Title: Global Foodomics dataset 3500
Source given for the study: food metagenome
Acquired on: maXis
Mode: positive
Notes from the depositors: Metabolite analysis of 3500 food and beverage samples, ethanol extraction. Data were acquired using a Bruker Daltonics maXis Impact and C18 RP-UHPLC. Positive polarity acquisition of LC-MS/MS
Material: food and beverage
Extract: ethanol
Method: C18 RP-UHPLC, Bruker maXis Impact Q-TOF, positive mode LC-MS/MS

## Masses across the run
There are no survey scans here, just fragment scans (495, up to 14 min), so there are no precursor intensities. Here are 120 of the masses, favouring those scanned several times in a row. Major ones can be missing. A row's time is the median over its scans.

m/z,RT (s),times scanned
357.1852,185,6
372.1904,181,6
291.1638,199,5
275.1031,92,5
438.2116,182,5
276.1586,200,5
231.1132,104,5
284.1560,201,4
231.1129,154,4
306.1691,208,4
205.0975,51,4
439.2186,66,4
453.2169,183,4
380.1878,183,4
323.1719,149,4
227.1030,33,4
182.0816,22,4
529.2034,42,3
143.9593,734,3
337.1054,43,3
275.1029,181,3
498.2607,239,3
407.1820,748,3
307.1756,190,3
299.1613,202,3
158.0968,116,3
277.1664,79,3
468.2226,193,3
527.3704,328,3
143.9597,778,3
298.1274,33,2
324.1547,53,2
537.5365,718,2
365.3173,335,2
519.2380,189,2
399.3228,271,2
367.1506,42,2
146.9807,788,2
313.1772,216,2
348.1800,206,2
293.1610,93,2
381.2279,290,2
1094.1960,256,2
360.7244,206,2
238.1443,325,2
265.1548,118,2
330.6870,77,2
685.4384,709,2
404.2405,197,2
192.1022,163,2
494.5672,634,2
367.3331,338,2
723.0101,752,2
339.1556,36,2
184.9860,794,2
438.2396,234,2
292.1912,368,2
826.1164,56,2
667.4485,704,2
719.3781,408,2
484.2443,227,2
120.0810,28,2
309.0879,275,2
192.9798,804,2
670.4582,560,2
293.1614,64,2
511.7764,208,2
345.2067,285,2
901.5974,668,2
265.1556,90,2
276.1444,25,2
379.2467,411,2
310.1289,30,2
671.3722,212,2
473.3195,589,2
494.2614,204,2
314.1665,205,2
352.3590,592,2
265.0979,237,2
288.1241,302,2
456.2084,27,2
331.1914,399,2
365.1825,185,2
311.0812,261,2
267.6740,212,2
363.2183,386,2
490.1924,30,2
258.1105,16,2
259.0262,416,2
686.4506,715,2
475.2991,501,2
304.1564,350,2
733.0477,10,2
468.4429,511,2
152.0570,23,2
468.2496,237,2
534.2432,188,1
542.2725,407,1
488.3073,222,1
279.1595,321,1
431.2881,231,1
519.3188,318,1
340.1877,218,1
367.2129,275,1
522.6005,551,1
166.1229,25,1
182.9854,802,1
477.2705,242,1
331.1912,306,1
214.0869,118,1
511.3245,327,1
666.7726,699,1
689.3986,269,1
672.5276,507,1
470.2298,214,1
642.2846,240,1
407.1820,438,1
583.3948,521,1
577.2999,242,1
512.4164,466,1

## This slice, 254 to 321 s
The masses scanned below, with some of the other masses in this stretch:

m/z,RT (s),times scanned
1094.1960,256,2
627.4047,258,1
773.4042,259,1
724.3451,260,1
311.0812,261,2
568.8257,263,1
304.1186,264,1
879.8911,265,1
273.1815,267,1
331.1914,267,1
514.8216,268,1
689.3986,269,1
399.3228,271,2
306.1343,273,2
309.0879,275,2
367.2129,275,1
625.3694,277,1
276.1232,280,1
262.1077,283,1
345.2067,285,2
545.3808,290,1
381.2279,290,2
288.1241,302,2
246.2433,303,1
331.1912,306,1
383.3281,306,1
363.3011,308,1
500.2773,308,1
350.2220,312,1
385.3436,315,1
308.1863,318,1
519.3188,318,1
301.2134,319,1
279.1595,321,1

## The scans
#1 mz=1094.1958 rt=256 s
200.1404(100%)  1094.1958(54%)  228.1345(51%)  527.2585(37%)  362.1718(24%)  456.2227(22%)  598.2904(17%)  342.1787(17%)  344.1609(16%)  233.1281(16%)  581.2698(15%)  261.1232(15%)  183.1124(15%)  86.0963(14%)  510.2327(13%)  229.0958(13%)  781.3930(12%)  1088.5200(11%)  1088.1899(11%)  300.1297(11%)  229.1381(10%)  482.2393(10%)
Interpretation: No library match. No formula scored well. Small ions: 86.0963 C5H12N+.

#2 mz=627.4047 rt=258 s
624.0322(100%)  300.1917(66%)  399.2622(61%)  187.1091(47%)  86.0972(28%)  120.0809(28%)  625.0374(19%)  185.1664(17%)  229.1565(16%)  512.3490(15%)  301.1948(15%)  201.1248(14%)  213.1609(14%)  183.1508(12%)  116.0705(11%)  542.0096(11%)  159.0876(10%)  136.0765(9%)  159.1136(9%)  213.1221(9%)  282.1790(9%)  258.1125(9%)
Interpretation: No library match. No formula scored well. Small ions: 159.1136 C7H15N2O2+, 136.0765 C8H10NO+, 120.0809 C8H10N+, 116.0705 C5H10NO2+, 86.0972 C5H12N+. Possible markers: 120.0809 (phenylalanine immonium), 86.0972 (leucine or isoleucine immonium).

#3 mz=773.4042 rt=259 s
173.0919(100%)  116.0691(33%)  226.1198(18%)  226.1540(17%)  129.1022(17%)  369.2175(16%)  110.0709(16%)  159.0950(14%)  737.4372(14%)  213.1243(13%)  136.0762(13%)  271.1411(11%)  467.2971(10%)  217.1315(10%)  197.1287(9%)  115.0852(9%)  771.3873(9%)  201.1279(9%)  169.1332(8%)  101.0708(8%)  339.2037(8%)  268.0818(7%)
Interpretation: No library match. No formula scored well. Small ions: 173.0919 C7H13N2O3+, 136.0762 C8H10NO+, 110.0709 C5H8N3+, 101.0708 C4H9N2O+. Possible markers: 110.0709 (histidine immonium).

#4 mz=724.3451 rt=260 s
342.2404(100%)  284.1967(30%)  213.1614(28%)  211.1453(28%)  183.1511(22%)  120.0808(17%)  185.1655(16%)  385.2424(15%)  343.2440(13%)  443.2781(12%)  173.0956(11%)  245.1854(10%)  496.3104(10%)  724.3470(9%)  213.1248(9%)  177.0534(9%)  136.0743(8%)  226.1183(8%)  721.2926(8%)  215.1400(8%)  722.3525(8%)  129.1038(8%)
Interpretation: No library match. No formula scored well. Small ions: 120.0808 C8H10N+. Possible markers: 120.0808 (phenylalanine immonium).

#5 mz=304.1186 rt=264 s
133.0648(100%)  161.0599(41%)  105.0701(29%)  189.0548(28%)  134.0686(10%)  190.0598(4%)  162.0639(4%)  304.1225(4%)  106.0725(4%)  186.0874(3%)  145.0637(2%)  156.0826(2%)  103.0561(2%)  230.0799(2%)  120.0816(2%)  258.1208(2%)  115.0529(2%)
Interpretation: Best ion formula, uncertain: C16H18NO5+. (p = 0.70).
Annotated peaks: 189.0548 C11H9O3+; 161.0599 C10H9O2+; 133.0648 C9H9O+; 105.0701 C8H9+

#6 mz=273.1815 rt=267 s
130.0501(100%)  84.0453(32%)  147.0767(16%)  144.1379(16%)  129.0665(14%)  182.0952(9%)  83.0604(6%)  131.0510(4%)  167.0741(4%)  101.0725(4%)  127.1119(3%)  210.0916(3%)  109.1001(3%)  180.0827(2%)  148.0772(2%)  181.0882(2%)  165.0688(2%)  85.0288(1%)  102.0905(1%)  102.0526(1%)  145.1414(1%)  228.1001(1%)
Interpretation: C13H24N2O4, [M+H]+, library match (level 2). SMILES CCCCCCCC(=O)NC(CCC(N)=O)C(=O)O.
Annotated peaks: 147.0767 C5H11N2O3+; 144.1379 C8H18NO+; 130.0501 C5H8NO3+; 129.0665 C5H9N2O2+; 127.1119 C8H15O+; 84.0453 C4H6NO+; 83.0604 C4H7N2+

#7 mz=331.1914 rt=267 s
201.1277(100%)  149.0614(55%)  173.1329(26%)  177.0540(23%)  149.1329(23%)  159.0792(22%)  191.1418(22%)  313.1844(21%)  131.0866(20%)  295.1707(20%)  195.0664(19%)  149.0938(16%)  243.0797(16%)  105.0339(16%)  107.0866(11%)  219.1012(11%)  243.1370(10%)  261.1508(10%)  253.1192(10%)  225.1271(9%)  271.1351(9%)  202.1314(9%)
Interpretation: C20H27O4+; most likely C20H26O4 as [M+H]+. No structure assigned. (p = 0.73).
Annotated peaks: 295.1707 C20H23O2+ loss of 2 H2O; 225.1271 C16H17O+; 219.1012 C13H15O3+; 201.1277 C14H17O+; 195.0664 C10H11O4+; 173.1329 C13H17+; 149.1329 C11H17+; 131.0866 C10H11+; 107.0866 C8H11+; 105.0339 C7H5O+

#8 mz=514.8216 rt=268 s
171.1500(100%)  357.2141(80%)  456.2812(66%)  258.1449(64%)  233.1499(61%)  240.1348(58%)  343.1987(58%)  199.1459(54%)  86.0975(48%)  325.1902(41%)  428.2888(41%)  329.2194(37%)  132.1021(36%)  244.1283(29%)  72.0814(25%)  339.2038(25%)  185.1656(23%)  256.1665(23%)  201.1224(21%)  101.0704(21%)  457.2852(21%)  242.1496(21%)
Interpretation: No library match. No formula scored well. Small ions: 171.1500 C9H19N2O+, 132.1021 C6H14NO2+, 72.0814 C4H10N+.

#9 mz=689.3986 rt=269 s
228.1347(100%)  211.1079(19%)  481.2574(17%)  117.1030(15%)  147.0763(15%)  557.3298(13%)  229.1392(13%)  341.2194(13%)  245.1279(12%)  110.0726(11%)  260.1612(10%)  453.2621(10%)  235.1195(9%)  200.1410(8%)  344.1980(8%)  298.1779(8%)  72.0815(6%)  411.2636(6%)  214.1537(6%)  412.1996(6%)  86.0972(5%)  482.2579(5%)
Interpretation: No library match. No formula scored well. Small ions: 147.0763 C5H11N2O3+, 117.1030 C5H13N2O+, 86.0972 C5H12N+, 72.0815 C4H10N+.

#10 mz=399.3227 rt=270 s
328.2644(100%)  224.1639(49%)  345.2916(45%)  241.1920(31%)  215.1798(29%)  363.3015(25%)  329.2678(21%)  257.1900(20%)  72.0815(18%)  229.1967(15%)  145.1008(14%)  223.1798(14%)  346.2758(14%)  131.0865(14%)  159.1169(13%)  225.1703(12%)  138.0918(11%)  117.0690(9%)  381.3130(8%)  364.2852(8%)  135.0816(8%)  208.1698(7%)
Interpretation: C22H43N2O4+; most likely C22H42N2O4 as [M+H]+. No structure assigned. (p = 0.91).
Annotated peaks: 381.3130 C22H41N2O3+ loss of H2O; 364.2852 C22H38NO3+ loss of H2O + NH3; 363.3015 C22H39N2O2+ loss of 2 H2O; 346.2758 C22H36NO2+ loss of 2 H2O + NH3; 345.2916 C22H37N2O+ loss of 3 H2O; 328.2644 C22H34NO+; 241.1920 C13H25N2O2+; 215.1798 C16H23+; 208.1698 C13H22NO+; 159.1169 C12H15+; 145.1008 C11H13+; 138.0918 C8H12NO+; 135.0816 C9H11O+; 131.0865 C10H11+; 72.0815 C4H10N+

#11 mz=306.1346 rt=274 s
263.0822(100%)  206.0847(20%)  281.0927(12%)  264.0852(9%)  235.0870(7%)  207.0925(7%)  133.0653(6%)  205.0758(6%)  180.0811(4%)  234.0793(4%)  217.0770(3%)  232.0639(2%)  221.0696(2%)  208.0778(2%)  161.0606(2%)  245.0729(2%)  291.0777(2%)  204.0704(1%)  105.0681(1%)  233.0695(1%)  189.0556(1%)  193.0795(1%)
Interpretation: Best ion formula, uncertain: C16H20NO5+. May be an in-source fragment. Much of the strong signal is not assigned to this ion.

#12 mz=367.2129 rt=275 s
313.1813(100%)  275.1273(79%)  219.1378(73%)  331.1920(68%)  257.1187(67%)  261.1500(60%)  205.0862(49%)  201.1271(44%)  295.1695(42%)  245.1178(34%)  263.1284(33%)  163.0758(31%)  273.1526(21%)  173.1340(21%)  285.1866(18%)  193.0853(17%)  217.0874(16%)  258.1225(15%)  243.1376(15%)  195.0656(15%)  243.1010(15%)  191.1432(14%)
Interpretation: C20H31O6+; most likely C20H30O6 as [M+H]+. No structure assigned. (p = 0.96).
Annotated peaks: 331.1920 C20H27O4+ loss of 2 H2O; 313.1813 C20H25O3+ loss of 3 H2O; 295.1695 C20H23O2+; 285.1866 C19H25O2+; 263.1284 C15H19O4+; 261.1500 C16H21O3+; 219.1378 C14H19O2+; 205.0862 C12H13O3+; 201.1271 C14H17O+; 195.0656 C10H11O4+; 191.1432 C13H19O+; 163.0758 C10H11O2+

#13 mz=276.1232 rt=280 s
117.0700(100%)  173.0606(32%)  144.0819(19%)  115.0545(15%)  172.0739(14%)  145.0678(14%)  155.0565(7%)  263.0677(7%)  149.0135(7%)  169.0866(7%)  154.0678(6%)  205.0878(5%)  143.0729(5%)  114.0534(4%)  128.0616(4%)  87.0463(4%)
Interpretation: Composition C15H18NO4+; not identified further. (p = 0.99).
Annotated peaks: 173.0606 C11H9O2+; 169.0866 C9H13O3+; 144.0819 C10H10N+; 117.0700 C9H9+; 115.0545 C9H7+

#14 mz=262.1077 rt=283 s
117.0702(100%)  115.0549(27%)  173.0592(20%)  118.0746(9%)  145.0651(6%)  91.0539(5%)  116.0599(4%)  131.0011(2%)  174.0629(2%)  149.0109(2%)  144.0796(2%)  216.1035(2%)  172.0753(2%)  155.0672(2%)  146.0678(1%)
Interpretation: Composition C14H16NO4+; not identified further. (p = 0.95).
Annotated peaks: 173.0592 C11H9O2+ loss of C3H7NO2; 145.0651 C10H9O+; 117.0702 C9H9+; 115.0549 C9H7+; 91.0539 C7H7+

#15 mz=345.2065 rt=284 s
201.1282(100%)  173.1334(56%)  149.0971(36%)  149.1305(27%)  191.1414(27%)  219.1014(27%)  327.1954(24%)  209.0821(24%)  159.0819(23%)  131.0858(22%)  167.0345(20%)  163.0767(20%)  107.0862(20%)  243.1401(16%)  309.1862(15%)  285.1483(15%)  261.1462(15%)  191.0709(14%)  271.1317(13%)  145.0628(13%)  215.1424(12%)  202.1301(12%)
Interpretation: C21H29O4+; most likely C21H28O4 as [M+H]+. No structure assigned. (p = 0.79).
Annotated peaks: 327.1954 C21H27O3+ loss of H2O; 309.1862 C21H25O2+ loss of 2 H2O; 285.1483 C18H21O3+ loss of C3H8O; 219.1014 C13H15O3+; 209.0821 C11H13O4+; 201.1282 C14H17O+; 191.0709 C11H11O3+; 173.1334 C13H17+; 167.0345 C8H7O4+; 163.0767 C10H11O2+; 149.0971 C10H13O+; 131.0858 C10H11+; 107.0862 C8H11+

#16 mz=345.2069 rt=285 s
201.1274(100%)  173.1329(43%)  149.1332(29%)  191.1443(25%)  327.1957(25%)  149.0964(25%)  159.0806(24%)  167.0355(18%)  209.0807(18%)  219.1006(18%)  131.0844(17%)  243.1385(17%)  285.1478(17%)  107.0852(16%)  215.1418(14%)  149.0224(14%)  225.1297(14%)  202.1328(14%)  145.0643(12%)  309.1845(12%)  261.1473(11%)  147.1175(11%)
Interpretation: C21H29O4+; most likely C21H28O4 as [M+H]+. No structure assigned. (p = 0.79).
Annotated peaks: 327.1957 C21H27O3+ loss of H2O; 309.1845 C21H25O2+ loss of 2 H2O; 243.1385 C16H19O2+; 209.0807 C11H13O4+; 201.1274 C14H17O+; 191.1443 C13H19O+; 173.1329 C13H17+; 159.0806 C11H11O+; 149.1332 C11H17+; 149.0964 C10H13O+; 147.1175 C11H15+; 145.0643 C10H9O+; 107.0852 C8H11+

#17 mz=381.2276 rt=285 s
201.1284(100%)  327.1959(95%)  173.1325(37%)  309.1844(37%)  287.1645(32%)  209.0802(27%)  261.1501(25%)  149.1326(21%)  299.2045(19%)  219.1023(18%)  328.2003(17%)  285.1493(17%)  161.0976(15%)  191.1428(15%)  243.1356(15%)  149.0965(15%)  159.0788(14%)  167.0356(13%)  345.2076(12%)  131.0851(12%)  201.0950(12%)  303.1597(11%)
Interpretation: Best ion formula, uncertain: C21H33O6+. (p = 0.53).
Annotated peaks: 345.2076 C21H29O4+ loss of 2 H2O; 327.1959 C21H27O3+ loss of 3 H2O; 309.1844 C21H25O2+; 303.1597 C18H23O4+; 287.1645 C18H23O3+; 285.1493 C18H21O3+; 261.1501 C16H21O3+; 219.1023 C13H15O3+; 201.1284 C14H17O+; 191.1428 C13H19O+; 173.1325 C13H17+; 149.1326 C11H17+; 149.0965 C10H13O+; 131.0851 C10H11+

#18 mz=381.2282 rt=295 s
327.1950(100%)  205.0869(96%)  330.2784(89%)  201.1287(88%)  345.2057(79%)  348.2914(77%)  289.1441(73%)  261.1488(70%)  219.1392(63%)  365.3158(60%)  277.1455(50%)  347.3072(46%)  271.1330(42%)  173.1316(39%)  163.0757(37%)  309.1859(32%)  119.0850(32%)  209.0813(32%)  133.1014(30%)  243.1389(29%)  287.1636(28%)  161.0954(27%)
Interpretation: C21H33O6+; most likely C21H32O6 as [M+H]+. No structure assigned. (p = 0.94).
Chance of each structure for C21H32O6 [M+H]+: CC(C)CC(=O)C1=C(O)C2(O)C(CC3C(C)(C)C(C(C)(C)O)CC32O)C1=O, p=12%; CC(C)=CCC1C(=O)C(C(=O)CC(C)C)=C(O)C1(O)C(=O)CCC(C)(C)O (in silico), p=5%; not listed, p=83%
Annotated peaks: 345.2057 C21H29O4+ loss of 2 H2O; 327.1950 C21H27O3+ loss of 3 H2O; 309.1859 C21H25O2+; 287.1636 C18H23O3+; 261.1488 C16H21O3+; 219.1392 C14H19O2+; 209.0813 C11H13O4+; 205.0869 C12H13O3+; 201.1287 C14H17O+; 163.0757 C10H11O2+; 133.1014 C10H13+; 119.0850 C9H11+

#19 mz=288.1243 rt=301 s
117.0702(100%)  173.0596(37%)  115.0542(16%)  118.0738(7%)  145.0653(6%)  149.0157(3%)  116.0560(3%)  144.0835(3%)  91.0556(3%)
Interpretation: Composition C16H18NO4+; not identified further. (p = 1.00).
Annotated peaks: 173.0596 C11H9O2+; 145.0653 C10H9O+; 117.0702 C9H9+; 115.0542 C9H7+

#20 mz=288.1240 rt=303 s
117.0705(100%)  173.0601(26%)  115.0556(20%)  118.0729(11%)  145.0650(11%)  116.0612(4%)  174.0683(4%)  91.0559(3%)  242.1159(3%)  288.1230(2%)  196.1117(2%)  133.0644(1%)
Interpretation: Composition C16H18NO4+; not identified further. (p = 1.00).
Annotated peaks: 288.1230 precursor; 173.0601 C11H9O2+; 145.0650 C10H9O+; 117.0705 C9H9+

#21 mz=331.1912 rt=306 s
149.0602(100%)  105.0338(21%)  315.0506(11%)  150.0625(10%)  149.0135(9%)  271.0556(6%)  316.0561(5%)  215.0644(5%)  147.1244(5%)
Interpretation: Best ion formula, uncertain: C20H27O4+. This spectrum alone may not be enough to confirm it. (p = 0.53).
Annotated peaks: 149.0602 C9H9O2+; 105.0338 C7H5O+

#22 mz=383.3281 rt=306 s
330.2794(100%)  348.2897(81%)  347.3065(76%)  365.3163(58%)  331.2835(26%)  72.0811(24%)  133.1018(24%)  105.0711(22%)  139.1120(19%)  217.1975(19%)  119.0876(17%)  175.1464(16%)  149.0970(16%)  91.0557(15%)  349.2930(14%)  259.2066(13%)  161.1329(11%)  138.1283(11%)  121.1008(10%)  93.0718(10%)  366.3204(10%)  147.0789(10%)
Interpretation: C22H43N2O3+; most likely C22H42N2O3 as [M+H]+. No structure assigned. (p = 0.97).
Annotated peaks: 365.3163 C22H41N2O2+ loss of H2O; 348.2897 C22H38NO2+ loss of H2O + NH3; 347.3065 C22H39N2O+ loss of 2 H2O; 330.2794 C22H36NO+ loss of 2 H2O + NH3; 161.1329 C12H17+; 149.0970 C10H13O+; 139.1120 C9H15O+; 138.1283 C9H16N+; 133.1018 C10H13+; 121.1008 C9H13+; 105.0711 C8H9+; 72.0811 C4H10N+

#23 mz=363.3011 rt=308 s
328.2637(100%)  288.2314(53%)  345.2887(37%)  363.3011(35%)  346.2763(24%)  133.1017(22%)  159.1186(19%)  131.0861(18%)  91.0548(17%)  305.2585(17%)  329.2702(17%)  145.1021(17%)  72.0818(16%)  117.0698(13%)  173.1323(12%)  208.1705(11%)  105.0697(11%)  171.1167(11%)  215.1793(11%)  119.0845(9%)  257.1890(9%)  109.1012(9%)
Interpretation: A weak lead: FA 18:4;O amide of putrescine, C22H38N2O2, [M+H]+. (p = 0.74).
Annotated peaks: 363.3011 precursor; 346.2763 C22H36NO2+ loss of NH3; 328.2637 C22H34NO+ loss of H2O + NH3; 305.2585 C19H33N2O+ loss of C3H6O; 215.1793 C16H23+; 208.1705 C13H22NO+; 173.1323 C13H17+; 171.1167 C13H15+; 145.1021 C11H13+; 133.1017 C10H13+; 131.0861 C10H11+; 117.0698 C9H9+; 109.1012 C8H13+; 105.0697 C8H9+; 91.0548 C7H7+; 72.0818 C4H10N+

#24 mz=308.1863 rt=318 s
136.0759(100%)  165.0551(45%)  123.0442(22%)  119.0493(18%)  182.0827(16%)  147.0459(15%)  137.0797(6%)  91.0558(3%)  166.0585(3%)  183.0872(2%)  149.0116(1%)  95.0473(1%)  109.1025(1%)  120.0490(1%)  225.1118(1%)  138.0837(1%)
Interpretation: Level 2: Tyr-C8:0 | C17H25NO4 | [M+H]+ | CCCCCCCC(=O)NC(Cc1ccc(O)cc1)C(=O)O.
Annotated peaks: 165.0551 C9H9O3+; 136.0759 C8H10NO+ tyrosine immonium; 123.0442 C7H7O2+; 119.0493 C8H7O+

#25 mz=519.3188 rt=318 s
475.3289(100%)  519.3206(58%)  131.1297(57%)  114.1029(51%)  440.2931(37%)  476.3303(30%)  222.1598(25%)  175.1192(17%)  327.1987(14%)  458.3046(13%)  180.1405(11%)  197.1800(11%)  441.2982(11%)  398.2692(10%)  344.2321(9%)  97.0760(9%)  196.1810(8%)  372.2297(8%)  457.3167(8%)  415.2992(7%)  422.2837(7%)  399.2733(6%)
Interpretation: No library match. No formula scored well. Losses from the precursor: CO2 to 475.3289. Small ions: 131.1297 C5H15N4+, 114.1029 C5H12N3+, 97.0760 C5H9N2+.

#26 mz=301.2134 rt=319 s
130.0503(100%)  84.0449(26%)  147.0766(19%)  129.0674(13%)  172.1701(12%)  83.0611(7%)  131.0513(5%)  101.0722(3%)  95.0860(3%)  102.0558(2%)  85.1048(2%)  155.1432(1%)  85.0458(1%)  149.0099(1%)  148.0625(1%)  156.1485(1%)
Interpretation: [M+H]+, C15H28N2O4, CCCCCCCCCC(=O)NC(CCC(N)=O)C(=O)O, Gln-C10:0 [level 2].
Annotated peaks: 172.1701 C10H22NO+; 155.1432 C10H19O+; 147.0766 C5H11N2O3+; 130.0503 C5H8NO3+; 102.0558 C4H8NO2+; 101.0722 C4H9N2O+; 95.0860 C7H11+; 84.0449 C4H6NO+; 83.0611 C4H7N2+

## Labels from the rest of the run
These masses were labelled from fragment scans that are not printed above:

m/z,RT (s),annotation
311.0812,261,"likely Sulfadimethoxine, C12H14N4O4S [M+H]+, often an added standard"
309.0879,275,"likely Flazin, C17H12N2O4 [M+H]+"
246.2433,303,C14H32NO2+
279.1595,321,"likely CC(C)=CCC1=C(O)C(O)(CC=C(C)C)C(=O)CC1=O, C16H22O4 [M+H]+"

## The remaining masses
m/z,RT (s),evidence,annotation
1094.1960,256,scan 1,unknown
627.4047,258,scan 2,unknown
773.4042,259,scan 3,unknown
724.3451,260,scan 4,unknown
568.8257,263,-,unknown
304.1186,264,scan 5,tentatively C16H18NO5+
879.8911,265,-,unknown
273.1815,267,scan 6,"putatively CCCCCCCC(=O)NC(CCC(N)=O)C(=O)O, C13H24N2O4 [M+H]+"
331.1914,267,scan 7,probably C20H26O4 [M+H]+
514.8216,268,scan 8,unknown
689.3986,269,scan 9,unknown
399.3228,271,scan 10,probably C22H42N2O4 [M+H]+
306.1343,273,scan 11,tentatively C16H20NO5+ (the spectrum may be mixed)
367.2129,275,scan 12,probably C20H30O6 [M+H]+
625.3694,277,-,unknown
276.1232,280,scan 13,C15H18NO4+
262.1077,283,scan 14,C14H16NO4+
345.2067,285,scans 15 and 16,probably C21H28O4 [M+H]+
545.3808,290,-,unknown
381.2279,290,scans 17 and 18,probably C21H32O6 [M+H]+
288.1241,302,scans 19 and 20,C16H18NO4+
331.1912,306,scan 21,tentatively C20H27O4+
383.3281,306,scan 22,probably C22H42N2O3 [M+H]+
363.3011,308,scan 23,"tentatively FA 18:4;O amide of putrescine, C22H38N2O2 [M+H]+"
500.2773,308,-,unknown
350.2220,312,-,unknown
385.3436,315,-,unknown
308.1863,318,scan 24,"putatively Tyr-C8:0, C17H25NO4 [M+H]+"
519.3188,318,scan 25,unknown
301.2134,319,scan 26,"putatively Gln-C10:0, C15H28N2O4 [M+H]+"